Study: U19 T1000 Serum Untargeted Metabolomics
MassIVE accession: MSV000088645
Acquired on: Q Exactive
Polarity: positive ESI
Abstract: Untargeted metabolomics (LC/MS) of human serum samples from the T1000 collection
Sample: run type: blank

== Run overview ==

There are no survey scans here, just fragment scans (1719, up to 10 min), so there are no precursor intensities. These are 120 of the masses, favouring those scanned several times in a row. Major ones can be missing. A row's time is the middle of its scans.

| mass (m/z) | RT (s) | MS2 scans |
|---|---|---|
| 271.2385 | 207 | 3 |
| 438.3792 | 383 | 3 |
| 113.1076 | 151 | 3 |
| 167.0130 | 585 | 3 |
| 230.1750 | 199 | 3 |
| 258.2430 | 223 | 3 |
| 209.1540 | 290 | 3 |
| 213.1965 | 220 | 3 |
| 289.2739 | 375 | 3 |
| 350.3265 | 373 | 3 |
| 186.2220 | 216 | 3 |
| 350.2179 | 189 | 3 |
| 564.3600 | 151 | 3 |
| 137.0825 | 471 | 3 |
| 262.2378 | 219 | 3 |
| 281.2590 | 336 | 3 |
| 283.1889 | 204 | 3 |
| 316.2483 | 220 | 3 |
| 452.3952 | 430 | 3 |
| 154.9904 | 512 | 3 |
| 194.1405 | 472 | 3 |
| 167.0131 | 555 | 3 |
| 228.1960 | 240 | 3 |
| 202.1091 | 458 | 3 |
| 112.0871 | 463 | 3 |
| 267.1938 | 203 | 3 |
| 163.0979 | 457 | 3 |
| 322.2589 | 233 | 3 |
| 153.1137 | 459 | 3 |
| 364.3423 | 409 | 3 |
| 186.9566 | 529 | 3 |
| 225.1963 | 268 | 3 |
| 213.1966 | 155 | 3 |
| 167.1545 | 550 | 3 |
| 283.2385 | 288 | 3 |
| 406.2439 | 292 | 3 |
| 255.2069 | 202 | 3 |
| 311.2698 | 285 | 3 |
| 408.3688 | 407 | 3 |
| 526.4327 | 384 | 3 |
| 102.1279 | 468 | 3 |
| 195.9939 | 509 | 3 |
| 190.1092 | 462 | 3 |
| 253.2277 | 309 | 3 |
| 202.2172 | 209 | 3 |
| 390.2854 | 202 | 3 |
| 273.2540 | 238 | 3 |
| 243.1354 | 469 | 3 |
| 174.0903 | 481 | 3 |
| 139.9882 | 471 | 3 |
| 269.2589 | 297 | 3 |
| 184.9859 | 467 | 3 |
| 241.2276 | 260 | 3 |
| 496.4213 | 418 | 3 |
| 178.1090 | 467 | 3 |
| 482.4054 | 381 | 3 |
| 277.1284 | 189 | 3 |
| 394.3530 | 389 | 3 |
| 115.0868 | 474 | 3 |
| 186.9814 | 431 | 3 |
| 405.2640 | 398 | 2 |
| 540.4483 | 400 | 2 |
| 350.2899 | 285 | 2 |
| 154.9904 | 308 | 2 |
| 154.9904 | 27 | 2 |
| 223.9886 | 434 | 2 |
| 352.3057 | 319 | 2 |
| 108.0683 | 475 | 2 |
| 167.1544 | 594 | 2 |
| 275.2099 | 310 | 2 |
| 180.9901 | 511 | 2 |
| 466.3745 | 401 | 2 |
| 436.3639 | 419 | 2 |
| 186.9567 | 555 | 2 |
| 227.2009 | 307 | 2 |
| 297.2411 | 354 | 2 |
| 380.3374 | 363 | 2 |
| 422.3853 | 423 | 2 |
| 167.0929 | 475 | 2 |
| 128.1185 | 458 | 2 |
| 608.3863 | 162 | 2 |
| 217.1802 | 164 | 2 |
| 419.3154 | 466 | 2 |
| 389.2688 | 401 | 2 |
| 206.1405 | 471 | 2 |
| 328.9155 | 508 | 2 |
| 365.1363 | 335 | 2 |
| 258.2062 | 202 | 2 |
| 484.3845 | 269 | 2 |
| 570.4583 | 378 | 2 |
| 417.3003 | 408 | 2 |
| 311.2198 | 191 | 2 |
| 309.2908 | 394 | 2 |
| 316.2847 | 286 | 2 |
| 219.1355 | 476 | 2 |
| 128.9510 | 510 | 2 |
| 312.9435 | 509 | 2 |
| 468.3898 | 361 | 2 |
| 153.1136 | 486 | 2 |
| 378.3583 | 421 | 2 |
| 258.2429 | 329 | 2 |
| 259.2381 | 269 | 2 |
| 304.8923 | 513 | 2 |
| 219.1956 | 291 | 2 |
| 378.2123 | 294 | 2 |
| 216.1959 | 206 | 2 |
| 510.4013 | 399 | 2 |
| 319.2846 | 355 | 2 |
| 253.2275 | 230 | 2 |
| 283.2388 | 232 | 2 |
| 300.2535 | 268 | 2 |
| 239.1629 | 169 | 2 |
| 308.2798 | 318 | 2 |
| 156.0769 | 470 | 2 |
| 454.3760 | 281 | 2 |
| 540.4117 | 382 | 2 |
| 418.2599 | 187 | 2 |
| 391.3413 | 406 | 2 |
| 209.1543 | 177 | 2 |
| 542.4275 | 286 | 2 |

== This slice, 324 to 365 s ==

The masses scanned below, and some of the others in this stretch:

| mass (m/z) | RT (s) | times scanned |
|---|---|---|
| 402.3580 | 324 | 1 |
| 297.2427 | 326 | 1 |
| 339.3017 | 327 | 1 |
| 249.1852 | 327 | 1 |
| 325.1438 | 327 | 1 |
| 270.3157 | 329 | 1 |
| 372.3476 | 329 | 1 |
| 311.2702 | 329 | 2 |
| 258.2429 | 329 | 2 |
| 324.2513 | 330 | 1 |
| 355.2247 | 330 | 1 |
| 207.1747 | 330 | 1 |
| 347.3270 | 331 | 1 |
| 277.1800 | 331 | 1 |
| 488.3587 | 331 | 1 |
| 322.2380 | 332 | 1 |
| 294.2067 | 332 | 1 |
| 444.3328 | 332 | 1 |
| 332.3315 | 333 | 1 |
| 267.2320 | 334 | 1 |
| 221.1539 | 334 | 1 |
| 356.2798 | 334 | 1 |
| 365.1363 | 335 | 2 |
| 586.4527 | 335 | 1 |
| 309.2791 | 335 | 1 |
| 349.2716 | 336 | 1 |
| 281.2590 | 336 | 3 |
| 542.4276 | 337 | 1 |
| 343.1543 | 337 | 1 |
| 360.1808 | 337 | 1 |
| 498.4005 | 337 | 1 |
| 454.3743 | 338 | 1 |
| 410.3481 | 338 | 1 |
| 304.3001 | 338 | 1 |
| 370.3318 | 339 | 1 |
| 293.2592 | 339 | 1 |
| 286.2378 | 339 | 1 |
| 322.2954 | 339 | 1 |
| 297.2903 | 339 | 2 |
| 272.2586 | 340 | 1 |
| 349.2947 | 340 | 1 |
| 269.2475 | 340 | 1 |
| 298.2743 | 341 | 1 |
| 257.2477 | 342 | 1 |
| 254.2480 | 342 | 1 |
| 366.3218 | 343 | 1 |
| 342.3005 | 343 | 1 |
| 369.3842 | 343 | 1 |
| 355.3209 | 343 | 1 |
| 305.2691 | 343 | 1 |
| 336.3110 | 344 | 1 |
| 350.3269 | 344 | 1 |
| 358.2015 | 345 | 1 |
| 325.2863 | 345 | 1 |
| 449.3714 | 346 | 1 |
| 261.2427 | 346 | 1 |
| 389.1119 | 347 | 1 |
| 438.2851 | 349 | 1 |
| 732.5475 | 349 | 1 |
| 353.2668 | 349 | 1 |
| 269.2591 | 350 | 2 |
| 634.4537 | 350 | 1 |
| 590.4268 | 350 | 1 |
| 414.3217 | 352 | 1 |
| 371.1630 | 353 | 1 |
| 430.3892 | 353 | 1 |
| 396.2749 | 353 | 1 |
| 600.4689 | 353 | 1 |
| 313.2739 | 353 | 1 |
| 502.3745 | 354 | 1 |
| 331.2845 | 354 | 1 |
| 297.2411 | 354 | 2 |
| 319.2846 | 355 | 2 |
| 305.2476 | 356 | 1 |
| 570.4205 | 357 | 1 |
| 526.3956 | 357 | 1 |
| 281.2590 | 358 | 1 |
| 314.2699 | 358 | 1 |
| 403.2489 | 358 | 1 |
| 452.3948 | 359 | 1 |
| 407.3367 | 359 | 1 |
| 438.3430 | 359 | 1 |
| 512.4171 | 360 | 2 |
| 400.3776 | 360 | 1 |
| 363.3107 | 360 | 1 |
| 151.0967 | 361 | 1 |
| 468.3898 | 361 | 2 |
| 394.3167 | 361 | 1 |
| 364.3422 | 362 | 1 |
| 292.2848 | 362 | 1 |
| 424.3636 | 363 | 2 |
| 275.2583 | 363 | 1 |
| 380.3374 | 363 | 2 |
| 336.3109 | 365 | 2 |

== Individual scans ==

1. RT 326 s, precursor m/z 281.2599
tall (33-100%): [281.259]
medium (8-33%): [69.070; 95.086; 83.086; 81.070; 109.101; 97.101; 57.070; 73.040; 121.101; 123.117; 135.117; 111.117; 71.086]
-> Ion formula probably C17H33N2O+. Another ion of the same compound would help confirm this. Confidence 0.64.

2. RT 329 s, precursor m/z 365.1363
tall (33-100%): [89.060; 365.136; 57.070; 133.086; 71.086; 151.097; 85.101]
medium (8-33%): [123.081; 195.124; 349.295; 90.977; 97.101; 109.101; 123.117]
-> Tentatively Di(propylene glycol) dibenzoate, CC(COCC(C)OC(=O)c1ccccc1)OC(=O)c1ccccc1 or a related isomer (C20H22O5, [M+Na]+). Another ion of the same compound would help confirm this. Confidence 0.50.

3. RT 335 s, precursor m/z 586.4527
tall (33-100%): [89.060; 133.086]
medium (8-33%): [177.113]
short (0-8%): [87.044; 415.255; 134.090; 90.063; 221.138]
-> Fragment formulas: 415.255 C18H39O10+, 177.113 C8H17O4+, 133.086 C6H13O3+, 89.060 C4H9O2+, 87.044 C4H7O2+. Ion C29H64NO10+, likely [M+NH4]+ of C29H60O10; structure open. Confidence 0.94. Class: Organooxygen compounds.
Possible structures for C29H60O10 [M+NH4]+ (probability):
0.17 CCCCCCCCCCCOCCOCCOCCOCCOCCOCCOCCOCCOCCO
0.05 CCCCCCCCCC(C)OCCOCCOCCOCCOCCOCCOCCOCCOCCO (in silico)
0.78 something else

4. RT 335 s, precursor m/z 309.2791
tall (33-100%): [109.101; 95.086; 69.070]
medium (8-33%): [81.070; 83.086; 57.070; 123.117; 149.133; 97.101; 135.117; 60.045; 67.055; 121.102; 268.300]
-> Fragments: 109.101 C8H13+, 95.086 C7H11+, 83.086 C6H11+, 81.070 C6H9+, 69.070 C5H9+, 57.070 C4H9+. Ion formula C20H37O2+; adduct and structure open. Confidence 1.00. Class: Fatty Acyls.

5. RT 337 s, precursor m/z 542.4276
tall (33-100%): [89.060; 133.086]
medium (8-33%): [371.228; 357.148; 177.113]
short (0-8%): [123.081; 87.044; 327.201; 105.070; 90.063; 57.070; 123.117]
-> Ion C27H60NO9+, likely [M+NH4]+ of C27H56O9; structure open. Confidence 0.95. Class: Organooxygen compounds.
Possible structures for C27H56O9 [M+NH4]+ (probability):
0.18 CCCCCCCCCCCOCCOCCOCCOCCOCCOCCOCCOCCO
0.10 CCCCCCCCCC(C)OCCOCCOCCOCCOCCOCCOCCOCCO (in silico)
0.04 CCCCCCCCC(CC)OCCOCCOCCOCCOCCOCCOCCOCCO (in silico)
0.68 something else

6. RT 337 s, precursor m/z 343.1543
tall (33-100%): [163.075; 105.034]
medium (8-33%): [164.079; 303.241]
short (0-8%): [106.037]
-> Appears at about the same time as scan 2, and together they fit one molecule, C20H22O5, as [M+Na]+ there and [M+H]+ here. Fragment formulas: 163.075 C10H11O2+, 105.034 C7H5O+. Tentatively Di(propylene glycol) dibenzoate, CC(COCC(C)OC(=O)c1ccccc1)OC(=O)c1ccccc1 (C20H22O5, [M+H]+). Confidence 0.61. Class: Benzene and substituted derivatives.
Possible structures for C20H22O5 [M+H]+ (probability):
0.61 Di(propylene glycol) dibenzoate, CC(COCC(C)OC(=O)c1ccccc1)OC(=O)c1ccccc1
0.11 2-(2-benzoyloxypropoxy)propyl benzoate, CC(COC(=O)c1ccccc1)OCC(C)OC(=O)c1ccccc1
0.10 3-(3-benzoyloxypropoxy)propyl benzoate, O=C(OCCCOCCCOC(=O)c1ccccc1)c1ccccc1
0.09 2-(1-benzoyloxypropan-2-yloxy)propyl benzoate, CC(COC(=O)c1ccccc1)OC(C)COC(=O)c1ccccc1
0.09 something else

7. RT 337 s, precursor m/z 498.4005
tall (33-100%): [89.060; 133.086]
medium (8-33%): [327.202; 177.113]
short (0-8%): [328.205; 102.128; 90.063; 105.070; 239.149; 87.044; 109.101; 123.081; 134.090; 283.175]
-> Fragments: 327.202 C14H31O8+, 133.086 C6H13O3+, 89.060 C4H9O2+. Ion C25H56NO8+, likely [M+NH4]+ of C25H52O8; structure open. Confidence 0.91. Class: Organooxygen compounds.
Possible structures for C25H52O8 [M+NH4]+ (probability):
0.10 CCCCCCCCCCCOCCOCCOCCOCCOCCOCCOCCO
0.03 CCCCCCCCCC(C)OCCOCCOCCOCCOCCOCCOCCO (in silico)
0.87 something else

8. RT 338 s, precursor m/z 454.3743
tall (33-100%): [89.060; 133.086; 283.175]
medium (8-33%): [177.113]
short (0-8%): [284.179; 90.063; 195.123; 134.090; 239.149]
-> Fragments: 283.175 C12H27O7+, 133.086 C6H13O3+, 89.060 C4H9O2+. Ion C23H52NO7+, likely [M+NH4]+ of C23H48O7; structure open. Confidence 0.98. Class: Organooxygen compounds.
Possible structures for C23H48O7 [M+NH4]+ (probability):
0.13 CCCCCCCCCCCOCCOCCOCCOCCOCCOCCO
0.11 CCCCCCCCCC(C)OCCOCCOCCOCCOCCOCCO (in silico)
0.03 CCCCCCC(CCCC)OCCOCCOCCOCCOCCOCCO
0.03 CCCCCCCCC(CC)OCCOCCOCCOCCOCCOCCO (in silico)
0.70 something else

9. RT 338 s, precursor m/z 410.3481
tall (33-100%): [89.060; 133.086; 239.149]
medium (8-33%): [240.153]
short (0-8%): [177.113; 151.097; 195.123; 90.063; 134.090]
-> Ion C21H48NO6+, likely [M+NH4]+ of C21H44O6; structure open. Confidence 0.99. Class: Organooxygen compounds.
Possible structures for C21H44O6 [M+NH4]+ (probability):
0.43 2-[2-[2-[2-(2-undecoxyethoxy)ethoxy]ethoxy]ethoxy]ethanol, CCCCCCCCCCCOCCOCCOCCOCCOCCO
0.19 CCCCCCCCCC(C)OCCOCCOCCOCCOCCO
0.06 CCCCCCCCC(CC)OCCOCCOCCOCCOCCO
0.32 something else

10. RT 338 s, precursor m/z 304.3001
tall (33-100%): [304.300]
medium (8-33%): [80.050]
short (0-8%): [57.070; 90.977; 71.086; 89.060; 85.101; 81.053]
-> Assigned ions: 80.050 C5H6N+, 57.070 C4H9+. Cetylpyridinium, CCCCCCCCCCCCCCCC[n+]1ccccc1 or a close isomer (C21H38N, [M]+). Confidence 0.92. Class: Pyridines and derivatives.

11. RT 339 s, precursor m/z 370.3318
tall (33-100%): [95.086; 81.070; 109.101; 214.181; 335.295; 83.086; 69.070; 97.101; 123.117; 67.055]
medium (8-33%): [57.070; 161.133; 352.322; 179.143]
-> Fragment formulas: 95.086 C7H11+, 81.070 C6H9+. Ion C22H44NO3+, likely [M+H]+ of C22H43NO3; structure open. Confidence 0.79.

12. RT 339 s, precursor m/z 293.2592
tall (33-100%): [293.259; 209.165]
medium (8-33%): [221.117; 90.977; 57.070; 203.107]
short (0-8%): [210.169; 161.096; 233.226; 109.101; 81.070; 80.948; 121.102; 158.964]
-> Small ions: 121.102 C9H13+, 109.101 C8H13+, 81.070 C6H9+, 57.070 C4H9+.

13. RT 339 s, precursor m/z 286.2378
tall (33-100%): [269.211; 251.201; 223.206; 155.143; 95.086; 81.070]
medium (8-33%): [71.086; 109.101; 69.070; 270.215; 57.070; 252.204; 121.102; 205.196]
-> Assigned ions: 269.211 C16H29O3+, 251.201 C16H27O2+, 223.206 C15H27O+, 155.143 C10H19O+. Ion formula C16H32NO3+; adduct and structure open. Confidence 0.99.

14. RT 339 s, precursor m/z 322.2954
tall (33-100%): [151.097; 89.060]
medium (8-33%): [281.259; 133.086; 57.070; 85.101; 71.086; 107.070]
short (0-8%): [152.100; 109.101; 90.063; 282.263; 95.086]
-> Fragments: 151.097 C6H15O4+, 109.101 C8H13+, 107.070 C4H11O3+, 85.101 C6H13+, 71.086 C5H11+, 57.070 C4H9+. [M+NH4]+ of C17H36O4; probably 2-[2-(2-undecoxyethoxy)ethoxy]ethanol, CCCCCCCCCCCOCCOCCOCCO or a near isomer. Confidence 0.71. Class: Organooxygen compounds.

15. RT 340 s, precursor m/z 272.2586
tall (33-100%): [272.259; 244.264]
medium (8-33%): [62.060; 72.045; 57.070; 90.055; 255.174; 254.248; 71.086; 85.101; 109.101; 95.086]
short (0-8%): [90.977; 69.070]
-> Fragments: 244.264 C15H34NO+, 72.045 C3H6NO+, 62.060 C2H8NO+. N-acylethanolamine; NAE 14:0; C16H33NO2; [M+H]+.

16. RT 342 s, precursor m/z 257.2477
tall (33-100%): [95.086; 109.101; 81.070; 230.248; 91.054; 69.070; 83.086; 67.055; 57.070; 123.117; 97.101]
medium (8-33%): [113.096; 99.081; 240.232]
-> Peaks explained: 109.101 C8H13+, 95.086 C7H11+, 81.070 C6H9+. Ion formula C16H33O2+; adduct and structure open. Confidence 1.00.
Possible structures for C16H32O2 [M+H]+ (probability):
0.09 16-hydroxyhexadecan-2-one, CC(=O)CCCCCCCCCCCCCCO
0.08 OCCCCCCC=CCCCCCCCCO (in silico)
0.83 something else

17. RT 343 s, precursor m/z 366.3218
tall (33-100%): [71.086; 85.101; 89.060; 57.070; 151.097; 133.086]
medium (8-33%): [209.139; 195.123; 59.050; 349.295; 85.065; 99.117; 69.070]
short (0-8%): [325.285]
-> Fragments: 85.101 C6H13+, 71.086 C5H11+, 57.070 C4H9+. Ion C19H44NO5+, likely [M+NH4]+ of C19H40O5; structure open. Confidence 0.96. Class: Organooxygen compounds.

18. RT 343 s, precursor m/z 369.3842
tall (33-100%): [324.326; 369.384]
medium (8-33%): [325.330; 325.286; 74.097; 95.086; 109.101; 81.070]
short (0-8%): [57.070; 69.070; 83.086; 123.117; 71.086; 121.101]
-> Mass differences fit C2H7N to 324.326. Fragment formulas: 324.326 C21H42NO+, 109.101 C8H13+, 95.086 C7H11+, 81.070 C6H9+, 74.097 C4H12N+, 57.070 C4H9+. Ion C23H49N2O+, likely [M+H]+ of C23H48N2O; structure open. Confidence 0.87.

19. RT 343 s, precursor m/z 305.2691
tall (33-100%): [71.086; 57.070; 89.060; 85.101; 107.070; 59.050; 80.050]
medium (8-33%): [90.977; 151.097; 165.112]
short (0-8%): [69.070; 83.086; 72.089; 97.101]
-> Appears at about the same time as scan 14, and together they fit one molecule, C17H36O4, as [M+NH4]+ there and [M+H]+ here. That would make the ion C17H37O4+.

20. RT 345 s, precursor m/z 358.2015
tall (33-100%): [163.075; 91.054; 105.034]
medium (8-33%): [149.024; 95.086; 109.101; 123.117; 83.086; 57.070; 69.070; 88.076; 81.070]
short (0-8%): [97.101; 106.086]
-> Ion formula C21H28NO4+; adduct and structure open. A better scan would help confirm this. Confidence 0.96.

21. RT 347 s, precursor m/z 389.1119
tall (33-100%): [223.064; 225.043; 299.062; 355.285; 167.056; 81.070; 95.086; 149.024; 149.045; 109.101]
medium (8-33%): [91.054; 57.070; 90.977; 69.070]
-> Small ions: 109.101 C8H13+, 95.086 C7H11+, 91.054 C7H7+, 81.070 C6H9+, 57.070 C4H9+. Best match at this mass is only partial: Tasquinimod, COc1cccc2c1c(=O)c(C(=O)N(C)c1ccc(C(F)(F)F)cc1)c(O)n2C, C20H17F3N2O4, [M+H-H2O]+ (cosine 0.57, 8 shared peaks).

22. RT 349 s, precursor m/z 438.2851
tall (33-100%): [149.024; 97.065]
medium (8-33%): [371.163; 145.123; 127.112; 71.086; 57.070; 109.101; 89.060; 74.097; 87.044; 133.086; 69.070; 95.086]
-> Fragment formulas: 149.024 C8H5O3+, 97.065 C6H9O+. Ion formula probably C24H40NO6+. Confidence 0.84.

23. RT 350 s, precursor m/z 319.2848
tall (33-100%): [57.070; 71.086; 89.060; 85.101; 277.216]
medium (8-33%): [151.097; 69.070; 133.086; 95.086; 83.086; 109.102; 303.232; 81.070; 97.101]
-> Assigned ions: 71.086 C5H11+, 57.070 C4H9+. Ion formula C18H39O4+; adduct and structure open. Confidence 0.99.

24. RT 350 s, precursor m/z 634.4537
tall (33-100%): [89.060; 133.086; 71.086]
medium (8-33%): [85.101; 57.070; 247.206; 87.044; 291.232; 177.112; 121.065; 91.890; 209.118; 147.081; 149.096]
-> Assigned product ions: 247.206 C17H27O+, 133.086 C6H13O3+, 89.060 C4H9O2+, 85.101 C6H13+, 71.086 C5H11+, 57.070 C4H9+. Formula C33H60O10, ion [M+NH4]+. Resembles Nonoxynol-9 (CCCCCCCCCc1ccc(OCCOCCOCCOCCOCCOCCOCCOCCOCCO)cc1) but not peak for peak; possibly an isomer. Class: Phenol ethers.

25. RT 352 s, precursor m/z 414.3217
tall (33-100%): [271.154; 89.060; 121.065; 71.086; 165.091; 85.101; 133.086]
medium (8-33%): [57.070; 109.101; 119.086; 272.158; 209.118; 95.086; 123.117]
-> Assigned ions: 271.154 C14H23O5+, 121.065 C8H9O+. Ion formula C23H44NO5+; adduct and structure open. Confidence 1.00.

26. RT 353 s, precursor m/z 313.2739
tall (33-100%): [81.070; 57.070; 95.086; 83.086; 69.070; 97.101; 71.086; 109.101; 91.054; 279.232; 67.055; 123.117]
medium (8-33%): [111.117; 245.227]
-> Peaks explained: 95.086 C7H11+, 83.086 C6H11+, 81.070 C6H9+, 57.070 C4H9+. Ion formula C19H37O3+; adduct and structure open. Confidence 1.00. Class: Fatty Acyls.

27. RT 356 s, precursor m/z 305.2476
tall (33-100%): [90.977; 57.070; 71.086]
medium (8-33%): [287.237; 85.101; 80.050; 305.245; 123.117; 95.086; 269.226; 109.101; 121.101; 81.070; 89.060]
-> Mass differences fit H2O to 287.237, 2 H2O to 269.226. Assigned ions: 287.237 C20H31O+, 123.117 C9H15+, 95.086 C7H11+, 85.101 C6H13+, 71.086 C5H11+, 57.070 C4H9+. Ion C20H33O2+, likely [M+H]+ of C20H32O2; structure open. Confidence 0.93.

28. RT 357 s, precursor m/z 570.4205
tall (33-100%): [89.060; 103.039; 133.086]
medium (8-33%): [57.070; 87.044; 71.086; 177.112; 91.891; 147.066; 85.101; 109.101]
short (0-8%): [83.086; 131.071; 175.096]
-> Assigned ions: 133.086 C6H13O3+, 103.039 C4H7O3+, 89.060 C4H9O2+. Ion C28H60NO10+, likely [M+NH4]+ of C28H56O10; structure open. Confidence 0.96. Class: Carboxylic acids and derivatives.

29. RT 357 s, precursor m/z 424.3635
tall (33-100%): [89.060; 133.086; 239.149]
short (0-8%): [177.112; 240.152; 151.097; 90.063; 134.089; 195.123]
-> Assigned ions: 239.149 C10H23O6+, 151.097 C6H15O4+. [M+NH4]+ of C22H46O6; probably Laureth-5, CCCCCCCCCCCCOCCOCCOCCOCCOCCO or a near isomer. Confidence 0.78. Class: Organooxygen compounds.
Possible structures for C22H46O6 [M+NH4]+ (probability):
0.49 Laureth-5, CCCCCCCCCCCCOCCOCCOCCOCCOCCO
0.17 CCCCCCCCCCC(C)OCCOCCOCCOCCOCCO
0.09 CCCCCCCCCC(CC)OCCOCCOCCOCCOCCO
0.04 CCCCCCCC(CCCC)OCCOCCOCCOCCOCCO
0.21 something else

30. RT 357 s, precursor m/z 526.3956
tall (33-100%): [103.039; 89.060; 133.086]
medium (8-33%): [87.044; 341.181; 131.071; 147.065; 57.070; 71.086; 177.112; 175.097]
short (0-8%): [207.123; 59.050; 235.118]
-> Assigned ions: 133.086 C6H13O3+, 103.039 C4H7O3+, 89.060 C4H9O2+, 87.044 C4H7O2+. Ion C26H56NO9+, likely [M+NH4]+ of C26H52O9; structure open. Confidence 0.98. Class: Carboxylic acids and derivatives.
Possible structures for C26H52O9 [M+NH4]+ (probability):
0.12 CCCCCCCCCCCCOC(=O)COCCOCCOCCOCCOCCOCCO (in silico)
0.88 something else

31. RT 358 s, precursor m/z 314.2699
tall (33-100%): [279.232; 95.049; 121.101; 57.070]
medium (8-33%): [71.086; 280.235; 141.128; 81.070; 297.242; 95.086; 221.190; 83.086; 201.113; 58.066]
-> Assigned product ions: 279.232 C18H31O2+, 121.101 C9H13+, 95.049 C6H7O+, 57.070 C4H9+. Ion formula C18H36NO3+; adduct and structure open. Confidence 1.00.

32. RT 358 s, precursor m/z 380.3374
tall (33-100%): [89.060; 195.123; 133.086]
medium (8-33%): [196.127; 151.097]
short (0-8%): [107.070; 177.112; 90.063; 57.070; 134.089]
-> Assigned product ions: 195.123 C8H19O5+, 151.097 C6H15O4+. Tentatively 3,6,9,12-Tetraoxatetracosan-1-ol, CCCCCCCCCCCCOCCOCCOCCOCCO or a related isomer (C20H42O5, [M+NH4]+). Confidence 0.69. Class: Organooxygen compounds.

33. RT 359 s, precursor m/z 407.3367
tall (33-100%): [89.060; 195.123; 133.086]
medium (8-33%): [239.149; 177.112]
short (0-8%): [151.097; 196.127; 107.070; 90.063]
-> Comes out with scan 29, and together they fit one molecule, C22H46O6, as [M+NH4]+ there and [M+H]+ here. Peaks explained: 239.149 C10H23O6+, 195.123 C8H19O5+. Formula C22H46O6, ion [M+H]+. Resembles Laureth-5 (C(CC)CCCCCCCCCOCCOCCOCCOCCOCCO) but not peak for peak; possibly an isomer. Chain, branch and double-bond positions are not determined. Class: Organic oxygen compounds / Organooxygen compounds.

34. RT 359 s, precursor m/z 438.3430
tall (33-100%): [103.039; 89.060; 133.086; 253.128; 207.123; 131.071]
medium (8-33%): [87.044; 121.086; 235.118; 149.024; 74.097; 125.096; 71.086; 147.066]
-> Ion C22H48NO7+, likely [M+NH4]+ of C22H44O7; structure open. Confidence 0.96.

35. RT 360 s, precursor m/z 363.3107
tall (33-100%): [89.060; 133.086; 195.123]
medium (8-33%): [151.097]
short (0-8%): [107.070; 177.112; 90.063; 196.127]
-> Comes out with scan 32, and together they fit one molecule, C20H42O5, as [M+NH4]+ there and [M+H]+ here. The ion is then C20H43O5+.

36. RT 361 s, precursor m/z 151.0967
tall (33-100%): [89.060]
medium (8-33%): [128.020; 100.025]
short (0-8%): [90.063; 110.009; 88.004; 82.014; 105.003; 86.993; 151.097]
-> Ion formula C6H15O4+; adduct and structure open. Confidence 1.00. Class: Organooxygen compounds. Possibly formed in the source.

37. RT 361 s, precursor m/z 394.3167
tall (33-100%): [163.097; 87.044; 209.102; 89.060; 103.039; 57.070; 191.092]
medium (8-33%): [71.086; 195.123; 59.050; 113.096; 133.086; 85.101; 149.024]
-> Assigned product ions: 209.102 C8H17O6+, 163.097 C7H15O4+, 87.044 C4H7O2+. Ion C20H44NO6+, likely [M+NH4]+ of C20H40O6; structure open. Confidence 0.97.
Possible structures for C20H40O6 [M+NH4]+ (probability):
0.10 CCCCCCCCCCCCOC(=O)COCCOCCOCCO (in silico)
0.04 2-[2-[2-(2-dodecoxyethoxy)ethoxy]ethoxy]acetic acid, CCCCCCCCCCCCOCCOCCOCCOCC(=O)O
0.86 something else

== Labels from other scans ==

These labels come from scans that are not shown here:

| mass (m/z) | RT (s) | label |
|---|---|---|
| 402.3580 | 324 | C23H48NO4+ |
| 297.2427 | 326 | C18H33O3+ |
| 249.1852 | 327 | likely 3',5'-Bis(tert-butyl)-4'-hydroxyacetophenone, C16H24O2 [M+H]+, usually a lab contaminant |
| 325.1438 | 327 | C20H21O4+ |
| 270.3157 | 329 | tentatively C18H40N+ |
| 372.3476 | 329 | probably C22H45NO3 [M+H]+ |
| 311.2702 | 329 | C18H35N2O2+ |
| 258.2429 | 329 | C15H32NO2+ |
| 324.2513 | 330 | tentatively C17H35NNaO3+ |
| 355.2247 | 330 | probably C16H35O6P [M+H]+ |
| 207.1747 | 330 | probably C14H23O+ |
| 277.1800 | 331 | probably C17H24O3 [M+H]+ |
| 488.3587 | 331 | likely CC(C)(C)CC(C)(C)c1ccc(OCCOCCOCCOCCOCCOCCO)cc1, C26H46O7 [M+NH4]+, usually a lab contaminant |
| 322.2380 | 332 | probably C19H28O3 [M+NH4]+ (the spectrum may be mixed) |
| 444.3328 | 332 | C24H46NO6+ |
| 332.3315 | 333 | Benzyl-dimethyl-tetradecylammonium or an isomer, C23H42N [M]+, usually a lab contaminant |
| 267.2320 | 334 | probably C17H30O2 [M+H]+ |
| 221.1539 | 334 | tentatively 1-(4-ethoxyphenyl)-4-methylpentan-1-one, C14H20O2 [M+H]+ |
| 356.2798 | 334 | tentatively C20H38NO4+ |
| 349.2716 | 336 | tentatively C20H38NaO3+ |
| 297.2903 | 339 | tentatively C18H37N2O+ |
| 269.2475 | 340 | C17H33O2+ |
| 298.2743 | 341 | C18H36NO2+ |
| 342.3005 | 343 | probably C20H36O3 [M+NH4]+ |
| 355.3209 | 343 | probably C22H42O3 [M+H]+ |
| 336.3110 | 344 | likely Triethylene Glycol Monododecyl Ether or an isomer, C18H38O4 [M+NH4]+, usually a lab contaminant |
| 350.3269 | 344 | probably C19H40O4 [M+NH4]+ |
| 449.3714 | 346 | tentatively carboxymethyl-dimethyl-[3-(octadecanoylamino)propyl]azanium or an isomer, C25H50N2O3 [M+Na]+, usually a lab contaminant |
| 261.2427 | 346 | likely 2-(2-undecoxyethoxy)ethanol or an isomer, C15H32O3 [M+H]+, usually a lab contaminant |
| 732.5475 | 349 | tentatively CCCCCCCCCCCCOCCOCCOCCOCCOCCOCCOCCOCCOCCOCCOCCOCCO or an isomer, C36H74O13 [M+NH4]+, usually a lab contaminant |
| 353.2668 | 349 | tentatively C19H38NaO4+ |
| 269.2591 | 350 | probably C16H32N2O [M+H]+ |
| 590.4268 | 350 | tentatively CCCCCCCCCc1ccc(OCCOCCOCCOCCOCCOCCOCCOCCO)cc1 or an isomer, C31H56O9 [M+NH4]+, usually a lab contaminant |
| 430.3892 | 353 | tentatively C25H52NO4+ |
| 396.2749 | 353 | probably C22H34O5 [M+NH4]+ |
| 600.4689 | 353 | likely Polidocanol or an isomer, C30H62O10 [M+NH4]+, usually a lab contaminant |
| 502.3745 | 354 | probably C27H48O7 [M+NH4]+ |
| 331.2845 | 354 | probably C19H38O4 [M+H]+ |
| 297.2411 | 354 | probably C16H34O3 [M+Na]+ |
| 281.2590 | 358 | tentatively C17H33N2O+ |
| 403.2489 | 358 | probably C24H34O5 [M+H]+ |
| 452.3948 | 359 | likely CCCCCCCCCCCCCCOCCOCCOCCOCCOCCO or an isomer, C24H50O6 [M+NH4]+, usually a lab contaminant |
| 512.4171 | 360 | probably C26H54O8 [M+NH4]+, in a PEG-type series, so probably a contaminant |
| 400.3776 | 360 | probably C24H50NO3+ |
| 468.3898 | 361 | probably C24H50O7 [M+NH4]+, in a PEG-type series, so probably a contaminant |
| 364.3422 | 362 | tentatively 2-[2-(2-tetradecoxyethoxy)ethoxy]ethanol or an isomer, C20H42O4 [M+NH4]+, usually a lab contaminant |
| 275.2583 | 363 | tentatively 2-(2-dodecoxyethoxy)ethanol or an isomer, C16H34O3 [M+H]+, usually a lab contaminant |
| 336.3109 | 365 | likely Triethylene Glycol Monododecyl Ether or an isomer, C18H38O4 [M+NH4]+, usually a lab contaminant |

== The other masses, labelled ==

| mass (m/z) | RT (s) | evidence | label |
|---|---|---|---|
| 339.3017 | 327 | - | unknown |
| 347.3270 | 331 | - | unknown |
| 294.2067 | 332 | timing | probably [M+NH4]+ of the molecule that gives 277.1800 (C17H24O3) |
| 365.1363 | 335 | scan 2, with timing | probably [M+Na]+ of the molecule that gives 343.1543 (tentatively Di(propylene glycol) dibenzoate), usually a lab contaminant |
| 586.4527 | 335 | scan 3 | probably C29H60O10 [M+NH4]+, in a PEG-type series, so probably a contaminant |
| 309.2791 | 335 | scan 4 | C20H37O2+ |
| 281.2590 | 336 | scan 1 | tentatively C17H33N2O+ |
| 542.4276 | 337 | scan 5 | probably C27H56O9 [M+NH4]+, in a PEG-type series, so probably a contaminant |
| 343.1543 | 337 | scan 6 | tentatively Di(propylene glycol) dibenzoate, C20H22O5 [M+H]+, usually a lab contaminant |
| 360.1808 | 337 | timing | probably [M+NH4]+ of the molecule that gives 343.1543 (tentatively Di(propylene glycol) dibenzoate), usually a lab contaminant |
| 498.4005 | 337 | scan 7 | probably C25H52O8 [M+NH4]+, in a PEG-type series, so probably a contaminant |
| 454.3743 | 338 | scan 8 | probably C23H48O7 [M+NH4]+, in a PEG-type series, so probably a contaminant |
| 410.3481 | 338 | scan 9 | probably C21H44O6 [M+NH4]+, in a PEG-type series, so probably a contaminant |
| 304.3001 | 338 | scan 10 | Cetylpyridinium or an isomer, C21H38N [M]+, usually a lab contaminant |
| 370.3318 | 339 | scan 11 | probably C22H43NO3 [M+H]+ |
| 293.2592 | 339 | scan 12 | unknown |
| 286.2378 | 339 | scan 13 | C16H32NO3+ |
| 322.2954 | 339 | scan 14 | likely 2-[2-(2-undecoxyethoxy)ethoxy]ethanol or an isomer, C17H36O4 [M+NH4]+, usually a lab contaminant |
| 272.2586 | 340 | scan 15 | NAE 14:0, C16H33NO2 [M+H]+ |
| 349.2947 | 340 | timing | probably [M+H]+ of the molecule that gives 366.3218 (C19H40O5), in a PEG-type series, so probably a contaminant |
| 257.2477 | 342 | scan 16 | C16H33O2+ |
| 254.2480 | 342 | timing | probably [M+H-H2O]+ of the molecule that gives 272.2586 (NAE 14:0) |
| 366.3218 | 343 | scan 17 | probably C19H40O5 [M+NH4]+, in a PEG-type series, so probably a contaminant |
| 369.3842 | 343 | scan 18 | probably C23H48N2O [M+H]+ |
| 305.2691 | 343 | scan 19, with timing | probably [M+H]+ of the molecule that gives 322.2954 (likely 2-[2-(2-undecoxyethoxy)ethoxy]ethanol or an isomer), usually a lab contaminant |
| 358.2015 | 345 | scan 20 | probably C21H28NO4+ |
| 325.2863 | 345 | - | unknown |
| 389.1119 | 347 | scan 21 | unknown |
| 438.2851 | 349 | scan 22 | tentatively C24H40NO6+ |
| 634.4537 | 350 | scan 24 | tentatively Nonoxynol-9 or an isomer, C33H60O10 [M+NH4]+, usually a lab contaminant |
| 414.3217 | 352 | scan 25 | C23H44NO5+ |
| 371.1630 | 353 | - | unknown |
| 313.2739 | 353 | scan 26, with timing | probably [M+H-H2O]+ of the molecule that gives 331.2845 (C19H38O4) |
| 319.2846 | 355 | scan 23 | C18H39O4+ |
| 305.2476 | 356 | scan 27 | probably C20H32O2 [M+H]+ |
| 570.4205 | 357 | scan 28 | probably C28H56O10 [M+NH4]+ |
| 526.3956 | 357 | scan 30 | probably C26H52O9 [M+NH4]+ |
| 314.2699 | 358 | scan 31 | C18H36NO3+ |
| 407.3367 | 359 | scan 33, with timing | probably [M+H]+ of the molecule that gives 424.3636 (likely Laureth-5 or an isomer), usually a lab contaminant |
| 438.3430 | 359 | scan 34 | probably C22H44O7 [M+NH4]+ |
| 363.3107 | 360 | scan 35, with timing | probably [M+H]+ of the molecule that gives 380.3374 (tentatively 3,6,9,12-Tetraoxatetracosan-1-ol or an isomer), usually a lab contaminant |
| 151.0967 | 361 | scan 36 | C6H15O4+ |
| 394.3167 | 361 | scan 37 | probably C20H40O6 [M+NH4]+ |
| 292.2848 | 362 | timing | probably [M+NH4]+ of the molecule that gives 275.2583 (tentatively 2-(2-dodecoxyethoxy)ethanol or an isomer), usually a lab contaminant |
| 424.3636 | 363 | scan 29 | likely Laureth-5 or an isomer, C22H46O6 [M+NH4]+, usually a lab contaminant |
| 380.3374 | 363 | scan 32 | tentatively 3,6,9,12-Tetraoxatetracosan-1-ol or an isomer, C20H42O5 [M+NH4]+, usually a lab contaminant |

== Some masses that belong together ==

- At 331 s, 2 masses probably come from one molecule, C17H24O3: 277.1800 [M+H]+ and 294.2067 [M+NH4]+.
- At 337 s, 3 masses probably come from one molecule, tentatively Di(propylene glycol) dibenzoate (C20H22O5), usually a lab contaminant: 343.1543 [M+H]+, 365.1363 [M+Na]+ and 360.1808 [M+NH4]+.
- At 339 s, 2 masses probably come from one molecule, likely 2-[2-(2-undecoxyethoxy)ethoxy]ethanol or an isomer (C17H36O4), usually a lab contaminant: 322.2954 [M+NH4]+ and 305.2691 [M+H]+.
- At 340 s, 2 masses probably come from one molecule, NAE 14:0 (C16H33NO2): 272.2586 [M+H]+ and 254.2480 [M+H-H2O]+.
- At 343 s, 2 masses probably come from one molecule, C19H40O5, in a PEG-type series, so probably a contaminant: 366.3218 [M+NH4]+ and 349.2947 [M+H]+.
- At 354 s, 2 masses probably come from one molecule, C19H38O4: 331.2845 [M+H]+ and 313.2739 [M+H-H2O]+.
- At 363 s, 2 masses probably come from one molecule, likely Laureth-5 or an isomer (C22H46O6), usually a lab contaminant: 424.3636 [M+NH4]+ and 407.3367 [M+H]+.
- At 363 s, 2 masses probably come from one molecule, tentatively 2-(2-dodecoxyethoxy)ethanol or an isomer (C16H34O3), usually a lab contaminant: 275.2583 [M+H]+ and 292.2848 [M+NH4]+.
- At 363 s, 2 masses probably come from one molecule, tentatively 3,6,9,12-Tetraoxatetracosan-1-ol or an isomer (C20H42O5), usually a lab contaminant: 380.3374 [M+NH4]+ and 363.3107 [M+H]+.